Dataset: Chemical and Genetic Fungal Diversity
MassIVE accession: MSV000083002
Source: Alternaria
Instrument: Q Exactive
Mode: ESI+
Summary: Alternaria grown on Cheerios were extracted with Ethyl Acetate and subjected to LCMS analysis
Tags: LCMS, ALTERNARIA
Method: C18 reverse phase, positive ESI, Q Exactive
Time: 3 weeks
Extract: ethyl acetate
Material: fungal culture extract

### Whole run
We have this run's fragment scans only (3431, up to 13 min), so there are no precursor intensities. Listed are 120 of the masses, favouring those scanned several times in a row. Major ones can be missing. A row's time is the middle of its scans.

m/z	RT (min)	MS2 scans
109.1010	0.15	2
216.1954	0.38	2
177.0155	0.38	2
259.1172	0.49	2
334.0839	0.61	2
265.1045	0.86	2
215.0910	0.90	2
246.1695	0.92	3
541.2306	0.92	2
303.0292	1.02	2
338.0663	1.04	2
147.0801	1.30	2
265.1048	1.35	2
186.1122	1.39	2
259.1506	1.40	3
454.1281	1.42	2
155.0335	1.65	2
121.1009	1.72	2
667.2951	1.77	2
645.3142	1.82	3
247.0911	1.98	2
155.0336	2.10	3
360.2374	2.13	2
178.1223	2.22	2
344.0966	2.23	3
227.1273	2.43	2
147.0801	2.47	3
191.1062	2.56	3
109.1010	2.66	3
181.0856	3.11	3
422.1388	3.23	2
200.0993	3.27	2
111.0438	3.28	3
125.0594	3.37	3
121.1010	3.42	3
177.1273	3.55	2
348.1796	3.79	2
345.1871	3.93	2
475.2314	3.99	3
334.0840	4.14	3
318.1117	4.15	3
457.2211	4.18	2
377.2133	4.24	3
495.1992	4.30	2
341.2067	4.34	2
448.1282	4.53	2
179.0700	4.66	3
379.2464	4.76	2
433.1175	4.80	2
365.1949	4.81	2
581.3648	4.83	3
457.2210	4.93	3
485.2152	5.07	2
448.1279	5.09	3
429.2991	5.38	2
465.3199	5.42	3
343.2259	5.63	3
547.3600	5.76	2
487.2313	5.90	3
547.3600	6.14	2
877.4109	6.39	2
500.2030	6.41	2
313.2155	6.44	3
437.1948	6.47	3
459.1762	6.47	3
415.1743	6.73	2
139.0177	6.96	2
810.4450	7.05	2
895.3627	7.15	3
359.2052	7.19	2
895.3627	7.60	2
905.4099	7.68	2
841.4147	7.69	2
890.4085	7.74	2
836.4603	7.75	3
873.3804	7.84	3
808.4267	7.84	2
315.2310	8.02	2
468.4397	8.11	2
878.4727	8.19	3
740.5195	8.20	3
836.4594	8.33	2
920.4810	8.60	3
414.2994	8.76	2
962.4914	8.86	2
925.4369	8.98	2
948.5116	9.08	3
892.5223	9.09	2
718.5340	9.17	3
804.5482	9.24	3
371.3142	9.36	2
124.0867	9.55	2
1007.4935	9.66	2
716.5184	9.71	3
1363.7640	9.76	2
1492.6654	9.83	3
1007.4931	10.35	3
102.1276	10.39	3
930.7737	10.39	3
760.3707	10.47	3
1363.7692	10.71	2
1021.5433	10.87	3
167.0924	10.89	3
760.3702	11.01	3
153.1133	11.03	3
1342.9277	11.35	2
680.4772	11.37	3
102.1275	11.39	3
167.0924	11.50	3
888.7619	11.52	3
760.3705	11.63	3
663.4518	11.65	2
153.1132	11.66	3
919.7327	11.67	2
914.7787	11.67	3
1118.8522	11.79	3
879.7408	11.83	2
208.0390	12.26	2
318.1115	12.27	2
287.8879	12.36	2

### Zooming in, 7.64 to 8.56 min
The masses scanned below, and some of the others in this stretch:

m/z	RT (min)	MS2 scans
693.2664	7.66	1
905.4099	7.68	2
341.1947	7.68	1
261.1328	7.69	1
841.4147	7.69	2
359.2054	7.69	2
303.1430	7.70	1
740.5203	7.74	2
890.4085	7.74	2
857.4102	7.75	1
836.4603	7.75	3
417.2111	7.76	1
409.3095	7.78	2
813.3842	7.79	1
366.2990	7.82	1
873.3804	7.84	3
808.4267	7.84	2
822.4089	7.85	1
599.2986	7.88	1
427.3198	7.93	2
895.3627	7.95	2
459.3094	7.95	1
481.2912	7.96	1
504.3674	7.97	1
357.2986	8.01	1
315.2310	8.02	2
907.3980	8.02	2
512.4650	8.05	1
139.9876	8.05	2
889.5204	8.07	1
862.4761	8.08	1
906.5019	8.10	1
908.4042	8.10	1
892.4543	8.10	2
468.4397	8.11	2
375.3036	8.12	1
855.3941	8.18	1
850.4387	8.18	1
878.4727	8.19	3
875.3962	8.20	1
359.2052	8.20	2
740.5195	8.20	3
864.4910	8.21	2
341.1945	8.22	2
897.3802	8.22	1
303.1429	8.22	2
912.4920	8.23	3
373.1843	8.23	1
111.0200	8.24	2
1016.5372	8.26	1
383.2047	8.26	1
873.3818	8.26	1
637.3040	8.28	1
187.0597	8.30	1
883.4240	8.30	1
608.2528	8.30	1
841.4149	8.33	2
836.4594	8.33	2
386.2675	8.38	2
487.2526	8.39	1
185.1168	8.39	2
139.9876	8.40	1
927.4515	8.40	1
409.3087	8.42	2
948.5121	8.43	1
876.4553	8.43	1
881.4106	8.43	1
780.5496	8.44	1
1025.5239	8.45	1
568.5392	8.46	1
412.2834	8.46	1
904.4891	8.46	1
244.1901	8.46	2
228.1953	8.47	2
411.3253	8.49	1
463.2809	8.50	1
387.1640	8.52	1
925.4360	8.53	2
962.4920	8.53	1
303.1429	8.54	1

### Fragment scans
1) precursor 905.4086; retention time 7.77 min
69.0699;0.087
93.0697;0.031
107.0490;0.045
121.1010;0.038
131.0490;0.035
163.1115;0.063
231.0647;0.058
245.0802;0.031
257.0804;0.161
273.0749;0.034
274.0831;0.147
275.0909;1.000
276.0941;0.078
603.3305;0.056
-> Small ions: 163.1115 C11H15O+, 69.0699 C5H9+.

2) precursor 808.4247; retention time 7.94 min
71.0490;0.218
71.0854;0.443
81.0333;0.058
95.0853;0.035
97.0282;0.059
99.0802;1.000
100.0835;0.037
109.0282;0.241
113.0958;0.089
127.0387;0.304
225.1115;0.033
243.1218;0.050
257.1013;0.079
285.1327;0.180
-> Small ions: 127.0387 C6H7O3+, 113.0958 C7H13O+, 109.0282 C6H5O2+, 99.0802 C6H11O+, 97.0282 C5H5O2+, 81.0333 C5H5O+, 71.0854 C5H11+, 71.0490 C4H7O+.

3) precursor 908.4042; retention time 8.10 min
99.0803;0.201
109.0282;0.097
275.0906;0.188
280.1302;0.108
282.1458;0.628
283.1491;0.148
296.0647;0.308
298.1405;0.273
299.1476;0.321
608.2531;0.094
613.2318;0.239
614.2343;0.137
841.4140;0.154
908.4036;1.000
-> Small ions: 109.0282 C6H5O2+, 99.0803 C6H11O+.

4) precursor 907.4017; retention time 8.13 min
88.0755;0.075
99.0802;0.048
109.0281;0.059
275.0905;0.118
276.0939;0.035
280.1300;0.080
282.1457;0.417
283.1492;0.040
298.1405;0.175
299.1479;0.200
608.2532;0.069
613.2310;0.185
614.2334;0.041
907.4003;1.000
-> Small ions: 109.0281 C6H5O2+, 99.0802 C6H11O+, 88.0755 C4H10NO+.

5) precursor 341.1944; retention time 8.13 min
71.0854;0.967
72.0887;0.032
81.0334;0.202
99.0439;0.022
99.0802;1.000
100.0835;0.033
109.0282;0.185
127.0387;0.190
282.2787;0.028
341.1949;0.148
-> Small ions: 127.0387 C6H7O3+, 109.0282 C6H5O2+, 99.0802 C6H11O+, 81.0334 C5H5O+, 71.0854 C5H11+. Candidate ion formulas, none certain: C18H29O6+ 0.49. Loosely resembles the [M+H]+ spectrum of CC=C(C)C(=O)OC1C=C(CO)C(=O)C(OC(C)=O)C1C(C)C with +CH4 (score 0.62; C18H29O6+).

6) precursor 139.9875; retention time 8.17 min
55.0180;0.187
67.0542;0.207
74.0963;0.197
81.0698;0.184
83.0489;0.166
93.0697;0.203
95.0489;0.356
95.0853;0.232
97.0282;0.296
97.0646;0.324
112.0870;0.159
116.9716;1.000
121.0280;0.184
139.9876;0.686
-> No annotation.

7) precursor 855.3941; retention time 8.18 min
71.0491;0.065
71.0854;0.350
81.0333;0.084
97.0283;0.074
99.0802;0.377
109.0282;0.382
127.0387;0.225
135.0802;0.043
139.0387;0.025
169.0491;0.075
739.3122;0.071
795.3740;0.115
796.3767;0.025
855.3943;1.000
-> Losses from the precursor: C2H4O2 to 795.3740. Small ions: 139.0387 C7H7O3+, 135.0802 C9H11O+, 127.0387 C6H7O3+, 109.0282 C6H5O2+, 99.0802 C6H11O+, 97.0283 C5H5O2+, 81.0333 C5H5O+, 71.0854 C5H11+, 71.0491 C4H7O+.

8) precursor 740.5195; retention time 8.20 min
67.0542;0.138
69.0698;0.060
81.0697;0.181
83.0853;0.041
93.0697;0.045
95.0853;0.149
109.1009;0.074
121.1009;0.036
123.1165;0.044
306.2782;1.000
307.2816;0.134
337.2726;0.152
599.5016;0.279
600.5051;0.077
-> Likely formula C41H74NO8P ([M+H]+, ion C41H75NO8P+). Confidence 0.99. Likely class: Glycerophospholipids.
Fragment ions: 67.0542 C5H7+; 69.0698 C5H9+; 81.0697 C6H9+; 83.0853 C6H11+; 93.0697 C7H9+; 95.0853 C7H11+; 109.1009 C8H13+; 123.1165 C9H15+; 306.2782 C20H36NO+; 337.2726 C21H37O3+; 599.5016 C39H67O4+

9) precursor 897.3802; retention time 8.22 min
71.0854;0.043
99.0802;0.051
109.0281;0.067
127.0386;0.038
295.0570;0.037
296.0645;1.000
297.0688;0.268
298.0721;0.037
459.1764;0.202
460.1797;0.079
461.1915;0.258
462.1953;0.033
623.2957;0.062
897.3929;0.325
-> Small ions: 109.0281 C6H5O2+, 99.0802 C6H11O+.

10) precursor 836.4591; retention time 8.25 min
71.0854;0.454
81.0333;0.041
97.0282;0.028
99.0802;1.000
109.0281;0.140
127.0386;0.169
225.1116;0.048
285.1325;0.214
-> Small ions: 127.0386 C6H7O3+, 109.0281 C6H5O2+, 99.0802 C6H11O+, 71.0854 C5H11+.

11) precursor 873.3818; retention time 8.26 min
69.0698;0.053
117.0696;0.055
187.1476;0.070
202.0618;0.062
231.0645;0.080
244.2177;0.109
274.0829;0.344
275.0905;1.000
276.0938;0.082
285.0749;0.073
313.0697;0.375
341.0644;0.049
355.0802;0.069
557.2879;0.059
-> Small ions: 117.0696 C9H9+, 69.0698 C5H9+.

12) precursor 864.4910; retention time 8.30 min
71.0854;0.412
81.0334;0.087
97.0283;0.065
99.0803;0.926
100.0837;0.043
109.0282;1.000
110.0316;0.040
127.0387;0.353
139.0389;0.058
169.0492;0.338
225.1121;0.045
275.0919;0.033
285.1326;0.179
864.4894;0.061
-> Small ions: 169.0492 C8H9O4+, 139.0389 C7H7O3+, 127.0387 C6H7O3+, 109.0282 C6H5O2+, 99.0803 C6H11O+, 97.0283 C5H5O2+, 81.0334 C5H5O+, 71.0854 C5H11+.

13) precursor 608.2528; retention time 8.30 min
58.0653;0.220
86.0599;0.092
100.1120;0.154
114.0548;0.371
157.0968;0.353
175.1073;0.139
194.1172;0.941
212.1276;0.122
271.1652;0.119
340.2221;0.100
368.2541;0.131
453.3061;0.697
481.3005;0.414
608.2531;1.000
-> Small ions: 157.0968 C7H13N2O2+, 114.0548 C5H8NO2+, 100.1120 C6H14N+, 86.0599 C4H8NO+, 58.0653 C3H8N+.

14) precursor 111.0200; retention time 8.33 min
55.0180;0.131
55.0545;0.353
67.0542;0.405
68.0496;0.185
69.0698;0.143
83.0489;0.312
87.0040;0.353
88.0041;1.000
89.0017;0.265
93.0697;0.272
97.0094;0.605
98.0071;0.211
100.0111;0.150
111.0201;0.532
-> Small ions: 55.0180 C3H3O+.

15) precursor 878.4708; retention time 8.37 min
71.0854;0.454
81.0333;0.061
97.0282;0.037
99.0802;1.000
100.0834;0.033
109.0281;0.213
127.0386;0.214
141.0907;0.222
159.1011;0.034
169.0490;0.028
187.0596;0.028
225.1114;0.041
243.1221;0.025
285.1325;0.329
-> Best ion formula, uncertain: C42H72NO18+. Confidence 0.57.
Fragment ions: 71.0854 C5H11+; 81.0333 C5H5O+; 99.0802 C6H11O+; 109.0281 C6H5O2+; 127.0386 C6H7O3+; 141.0907 C8H13O2+; 225.1114 C12H17O4+; 285.1325 C14H21O6+

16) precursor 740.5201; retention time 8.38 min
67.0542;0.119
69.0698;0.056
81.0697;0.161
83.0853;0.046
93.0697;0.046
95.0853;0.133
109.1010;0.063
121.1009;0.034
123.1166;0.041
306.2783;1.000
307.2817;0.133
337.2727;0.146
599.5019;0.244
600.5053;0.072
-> Likely formula C41H74NO8P ([M+H]+, ion C41H75NO8P+). Confidence 0.99. Likely class: Glycerophospholipids.
Fragment ions: 67.0542 C5H7+; 69.0698 C5H9+; 81.0697 C6H9+; 83.0853 C6H11+; 93.0697 C7H9+; 95.0853 C7H11+; 109.1010 C8H13+; 123.1166 C9H15+; 306.2783 C20H36NO+; 337.2727 C21H37O3+; 599.5019 C39H67O4+

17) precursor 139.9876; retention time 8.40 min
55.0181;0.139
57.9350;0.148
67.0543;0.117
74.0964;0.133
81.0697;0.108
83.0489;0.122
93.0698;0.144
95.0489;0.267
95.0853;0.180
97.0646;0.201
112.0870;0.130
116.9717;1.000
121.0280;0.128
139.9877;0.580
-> No confident match or formula.

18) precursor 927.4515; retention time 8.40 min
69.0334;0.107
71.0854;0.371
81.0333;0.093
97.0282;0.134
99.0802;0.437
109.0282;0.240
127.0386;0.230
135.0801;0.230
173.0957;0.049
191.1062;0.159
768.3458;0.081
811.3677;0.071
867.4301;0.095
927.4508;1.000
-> Losses from the precursor: C2H4O2 to 867.4301. Small ions: 135.0801 C9H11O+, 127.0386 C6H7O3+, 109.0282 C6H5O2+, 99.0802 C6H11O+, 97.0282 C5H5O2+, 81.0333 C5H5O+, 71.0854 C5H11+, 69.0334 C4H5O+.

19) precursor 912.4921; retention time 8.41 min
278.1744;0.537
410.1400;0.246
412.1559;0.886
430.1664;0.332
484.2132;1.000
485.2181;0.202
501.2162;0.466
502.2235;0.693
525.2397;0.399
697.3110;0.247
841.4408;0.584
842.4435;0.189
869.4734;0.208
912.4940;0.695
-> Unassigned.

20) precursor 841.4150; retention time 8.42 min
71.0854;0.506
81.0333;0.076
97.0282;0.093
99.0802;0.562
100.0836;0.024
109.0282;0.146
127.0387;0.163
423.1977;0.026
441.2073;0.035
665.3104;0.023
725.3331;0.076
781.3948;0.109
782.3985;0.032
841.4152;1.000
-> Best ion formula, uncertain: C40H66NaO17+. Confidence 0.64.
Fragment ions: 71.0854 C5H11+; 81.0333 C5H5O+; 97.0282 C5H5O2+; 99.0802 C6H11O+; 109.0282 C6H5O2+; 127.0387 C6H7O3+; 423.1977 C20H32NaO8+; 441.2073 C20H34NaO9+; 665.3104 C32H50NaO13+; 725.3331 C34H54NaO15+; 781.3948 C38H62NaO15+; 841.4152 C40H66NaO17+ precursor

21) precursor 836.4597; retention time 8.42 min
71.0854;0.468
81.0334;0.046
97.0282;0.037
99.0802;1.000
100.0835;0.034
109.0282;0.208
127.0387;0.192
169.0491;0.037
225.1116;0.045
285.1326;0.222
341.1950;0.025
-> Small ions: 127.0387 C6H7O3+, 109.0282 C6H5O2+, 99.0802 C6H11O+, 71.0854 C5H11+.

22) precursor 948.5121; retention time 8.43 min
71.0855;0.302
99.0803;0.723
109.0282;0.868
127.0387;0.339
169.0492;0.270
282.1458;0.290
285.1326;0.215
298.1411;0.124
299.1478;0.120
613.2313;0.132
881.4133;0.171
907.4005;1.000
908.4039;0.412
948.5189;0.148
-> Small ions: 169.0492 C8H9O4+, 127.0387 C6H7O3+, 109.0282 C6H5O2+, 99.0803 C6H11O+, 71.0855 C5H11+.

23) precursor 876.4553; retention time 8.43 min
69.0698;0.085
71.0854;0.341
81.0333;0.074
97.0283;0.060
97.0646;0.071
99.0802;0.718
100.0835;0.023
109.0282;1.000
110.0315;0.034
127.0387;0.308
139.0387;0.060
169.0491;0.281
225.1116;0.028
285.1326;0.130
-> Best ion formula, uncertain: C42H70NO18+. Confidence 0.64.
Fragment ions: 69.0698 C5H9+; 71.0854 C5H11+; 81.0333 C5H5O+; 97.0283 C5H5O2+; 97.0646 C6H9O+; 99.0802 C6H11O+; 109.0282 C6H5O2+; 127.0387 C6H7O3+; 139.0387 C7H7O3+; 169.0491 C8H9O4+; 285.1326 C14H21O6+

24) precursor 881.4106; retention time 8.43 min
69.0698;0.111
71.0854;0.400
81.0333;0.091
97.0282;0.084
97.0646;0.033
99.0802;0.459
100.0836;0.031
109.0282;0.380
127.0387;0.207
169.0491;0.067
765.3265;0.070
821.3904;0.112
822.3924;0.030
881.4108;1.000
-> Losses from the precursor: C2H4O2 to 821.3904. Small ions: 169.0491 C8H9O4+, 127.0387 C6H7O3+, 109.0282 C6H5O2+, 99.0802 C6H11O+, 97.0646 C6H9O+, 97.0282 C5H5O2+, 81.0333 C5H5O+, 71.0854 C5H11+, 69.0698 C5H9+.

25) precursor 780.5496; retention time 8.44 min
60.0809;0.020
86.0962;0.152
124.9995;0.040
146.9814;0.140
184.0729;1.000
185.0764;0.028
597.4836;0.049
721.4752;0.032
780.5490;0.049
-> Probably PC 36:5, C44H78NO8P, as [M+H]+. Confidence 0.82.
Fragment ions: 86.0962 C5H12N+; 124.9995 C2H6O4P+; 184.0729 C5H15NO4P+; 597.4836 C32H70O7P+; 780.5490 C44H79NO8P+ precursor

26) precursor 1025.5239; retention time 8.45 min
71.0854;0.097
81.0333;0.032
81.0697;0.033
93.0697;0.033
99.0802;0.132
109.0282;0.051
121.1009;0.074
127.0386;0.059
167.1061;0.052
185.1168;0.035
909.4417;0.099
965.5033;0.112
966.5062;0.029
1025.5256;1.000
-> Losses from the precursor: C2H4O2 to 965.5033. Small ions: 127.0386 C6H7O3+, 109.0282 C6H5O2+, 99.0802 C6H11O+, 93.0697 C7H9+, 81.0697 C6H9+, 81.0333 C5H5O+, 71.0854 C5H11+.

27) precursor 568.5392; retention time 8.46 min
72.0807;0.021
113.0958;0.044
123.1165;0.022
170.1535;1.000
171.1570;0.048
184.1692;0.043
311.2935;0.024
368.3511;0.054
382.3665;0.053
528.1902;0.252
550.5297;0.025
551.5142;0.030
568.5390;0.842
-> Candidate ion formulas, none certain: C34H70N3O3+ 0.88. The first would be C34H69N3O3 as [M+H]+. Under C34H70N3O3+: fragment formulas: 382.3665 C24H48NO2+, 368.3511 C23H46NO2+, 184.1692 C11H22NO+, 170.1535 C10H20NO+, 113.0958 C7H13O+.

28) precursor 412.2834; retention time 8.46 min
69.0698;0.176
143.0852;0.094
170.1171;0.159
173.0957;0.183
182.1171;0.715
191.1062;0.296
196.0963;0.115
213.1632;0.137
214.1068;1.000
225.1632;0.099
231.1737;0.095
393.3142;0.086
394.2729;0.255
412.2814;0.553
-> Likely formula C26H37NO3 ([M+H]+, ion C26H38NO3+). Confidence 0.80.
Fragment ions: 69.0698 C5H9+; 143.0852 C11H11+; 170.1171 C9H16NO2+; 173.0957 C12H13O+; 182.1171 C10H16NO2+; 191.1062 C12H15O2+; 196.0963 C10H14NO3+; 213.1632 C16H21+; 225.1632 C17H21+; 231.1737 C16H23O+; 394.2729 C26H36NO2+; 412.2814 C26H38NO3+ precursor

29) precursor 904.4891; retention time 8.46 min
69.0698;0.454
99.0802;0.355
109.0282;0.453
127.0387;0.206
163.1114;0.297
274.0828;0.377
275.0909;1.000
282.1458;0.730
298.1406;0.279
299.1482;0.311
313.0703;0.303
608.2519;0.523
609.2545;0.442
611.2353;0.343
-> Small ions: 163.1114 C11H15O+, 127.0387 C6H7O3+, 109.0282 C6H5O2+, 99.0802 C6H11O+, 69.0698 C5H9+.

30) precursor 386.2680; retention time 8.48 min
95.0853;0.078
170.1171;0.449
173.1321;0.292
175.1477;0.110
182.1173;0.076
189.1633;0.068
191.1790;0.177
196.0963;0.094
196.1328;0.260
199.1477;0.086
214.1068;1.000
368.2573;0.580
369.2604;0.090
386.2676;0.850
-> Likely formula C24H35NO3 ([M+H]+, ion C24H36NO3+). Confidence 0.91.
Fragment ions: 95.0853 C7H11+; 170.1171 C9H16NO2+; 173.1321 C13H17+; 175.1477 C13H19+; 182.1173 C10H16NO2+; 189.1633 C14H21+; 191.1790 C14H23+; 196.0963 C10H14NO3+; 196.1328 C11H18NO2+; 199.1477 C15H19+; 368.2573 C24H34NO2+; 386.2676 C24H36NO3+ precursor

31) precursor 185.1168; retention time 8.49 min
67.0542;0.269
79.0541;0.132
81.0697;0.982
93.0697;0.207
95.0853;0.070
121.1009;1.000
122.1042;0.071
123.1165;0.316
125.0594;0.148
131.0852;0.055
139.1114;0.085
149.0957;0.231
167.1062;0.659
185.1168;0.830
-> The ion is C10H17O3+. Confidence 1.00.
Fragment ions: 67.0542 C5H7+; 79.0541 C6H7+; 81.0697 C6H9+; 93.0697 C7H9+; 95.0853 C7H11+; 123.1165 C9H15+; 125.0594 C7H9O2+; 131.0852 C10H11+; 139.1114 C9H15O+; 149.0957 C10H13O+; 167.1062 C10H15O2+; 185.1168 C10H17O3+ precursor

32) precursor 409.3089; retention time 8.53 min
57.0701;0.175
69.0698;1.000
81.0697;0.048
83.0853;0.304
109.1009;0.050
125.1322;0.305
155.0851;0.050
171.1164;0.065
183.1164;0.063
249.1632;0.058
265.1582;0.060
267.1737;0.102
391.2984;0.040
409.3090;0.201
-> The ion is C28H41O2+. Confidence 0.97.
Fragment ions: 57.0701 C4H9+; 69.0698 C5H9+; 81.0697 C6H9+; 83.0853 C6H11+; 109.1009 C8H13+; 125.1322 C9H17+; 155.0851 C12H11+; 171.1164 C13H15+; 183.1164 C14H15+; 249.1632 C19H21+; 265.1582 C19H21O+; 267.1737 C19H23O+; 409.3090 C28H41O2+ precursor
Possible structures for C28H40O2 [M+H]+ (probability): Tricholimbrin C, Cc1c2c(cc3c1CCC1(C)C3C(=O)CC1C(C)C=CC(C)C(C)C)CCC(O)C2 (8%); Citreoanthrasteroide A, Cc1c2c(cc3c1C(=O)CC1(C)C3CCC1C(C)C=CC(C)C(C)C)CCC(O)C2 (3%); not listed (89%)

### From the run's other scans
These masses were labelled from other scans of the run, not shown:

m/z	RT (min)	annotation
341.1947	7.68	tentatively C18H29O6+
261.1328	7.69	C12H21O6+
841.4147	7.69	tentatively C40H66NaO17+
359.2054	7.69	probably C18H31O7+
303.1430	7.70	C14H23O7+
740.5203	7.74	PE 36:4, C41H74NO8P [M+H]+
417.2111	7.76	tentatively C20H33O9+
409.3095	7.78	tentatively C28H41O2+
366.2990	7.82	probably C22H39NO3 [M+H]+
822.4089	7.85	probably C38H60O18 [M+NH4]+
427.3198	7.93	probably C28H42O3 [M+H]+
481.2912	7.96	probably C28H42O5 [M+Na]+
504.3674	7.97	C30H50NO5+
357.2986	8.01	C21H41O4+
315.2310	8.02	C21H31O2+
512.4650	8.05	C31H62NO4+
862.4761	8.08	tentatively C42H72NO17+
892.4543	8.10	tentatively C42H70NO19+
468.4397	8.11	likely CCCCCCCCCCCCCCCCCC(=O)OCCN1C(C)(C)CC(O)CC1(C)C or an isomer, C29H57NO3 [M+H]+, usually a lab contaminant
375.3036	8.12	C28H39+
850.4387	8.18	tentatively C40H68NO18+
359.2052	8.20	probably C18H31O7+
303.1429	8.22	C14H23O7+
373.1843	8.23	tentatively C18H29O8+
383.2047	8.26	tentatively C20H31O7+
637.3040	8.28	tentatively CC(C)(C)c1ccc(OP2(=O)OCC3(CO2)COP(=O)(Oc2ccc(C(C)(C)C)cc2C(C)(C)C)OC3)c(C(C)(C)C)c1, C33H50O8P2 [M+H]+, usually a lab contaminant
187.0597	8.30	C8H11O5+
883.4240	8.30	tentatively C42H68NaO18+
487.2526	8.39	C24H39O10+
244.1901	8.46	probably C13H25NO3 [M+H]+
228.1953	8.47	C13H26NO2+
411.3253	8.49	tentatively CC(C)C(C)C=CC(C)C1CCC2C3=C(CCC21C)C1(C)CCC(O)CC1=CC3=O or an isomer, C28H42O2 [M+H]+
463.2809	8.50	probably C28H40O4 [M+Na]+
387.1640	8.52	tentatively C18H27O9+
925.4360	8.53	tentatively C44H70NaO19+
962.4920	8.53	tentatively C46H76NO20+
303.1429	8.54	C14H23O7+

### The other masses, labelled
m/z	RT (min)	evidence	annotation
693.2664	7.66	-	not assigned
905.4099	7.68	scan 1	not assigned
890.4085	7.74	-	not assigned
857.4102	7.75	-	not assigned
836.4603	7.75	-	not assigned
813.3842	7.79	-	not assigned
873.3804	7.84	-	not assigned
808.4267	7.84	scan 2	not assigned
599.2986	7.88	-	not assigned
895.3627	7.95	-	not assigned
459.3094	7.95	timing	probably [M+H]+ of the molecule that gives 481.2912 (C28H42O5)
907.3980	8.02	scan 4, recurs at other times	not assigned (perhaps background, or a peak's tail)
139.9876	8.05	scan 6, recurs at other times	not assigned (perhaps background, or a peak's tail)
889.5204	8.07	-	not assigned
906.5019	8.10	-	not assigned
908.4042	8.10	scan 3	not assigned
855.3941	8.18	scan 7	not assigned
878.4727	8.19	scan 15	tentatively C42H72NO18+
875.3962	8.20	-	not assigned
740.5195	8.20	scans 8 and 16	probably C41H74NO8P [M+H]+
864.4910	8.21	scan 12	not assigned
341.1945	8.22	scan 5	not assigned
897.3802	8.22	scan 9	not assigned
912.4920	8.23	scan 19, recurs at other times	not assigned (perhaps background, or a peak's tail)
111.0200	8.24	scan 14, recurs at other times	not assigned (perhaps background, or a peak's tail)
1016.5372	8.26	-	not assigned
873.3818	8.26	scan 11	not assigned
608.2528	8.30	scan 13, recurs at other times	not assigned (perhaps background, or a peak's tail)
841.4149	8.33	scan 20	tentatively C40H66NaO17+
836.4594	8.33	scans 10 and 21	not assigned
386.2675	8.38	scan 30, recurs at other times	probably C24H35NO3 [M+H]+ (perhaps background, or a peak's tail)
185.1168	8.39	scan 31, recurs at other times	C10H17O3+ (perhaps background, or a peak's tail)
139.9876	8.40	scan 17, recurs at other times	not assigned (perhaps background, or a peak's tail)
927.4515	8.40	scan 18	not assigned
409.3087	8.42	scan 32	C28H41O2+
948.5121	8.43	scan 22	not assigned
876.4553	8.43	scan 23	tentatively C42H70NO18+
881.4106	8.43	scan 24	not assigned
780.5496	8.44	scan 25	likely PC 36:5, C44H78NO8P [M+H]+
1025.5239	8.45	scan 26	not assigned
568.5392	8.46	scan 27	not assigned
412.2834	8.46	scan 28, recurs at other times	probably C26H37NO3 [M+H]+ (perhaps background, or a peak's tail)
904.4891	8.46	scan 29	not assigned

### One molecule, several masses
- At 7.96 min, 2 masses probably come from one molecule, C28H42O5: 481.2912 [M+Na]+ and 459.3094 [M+H]+.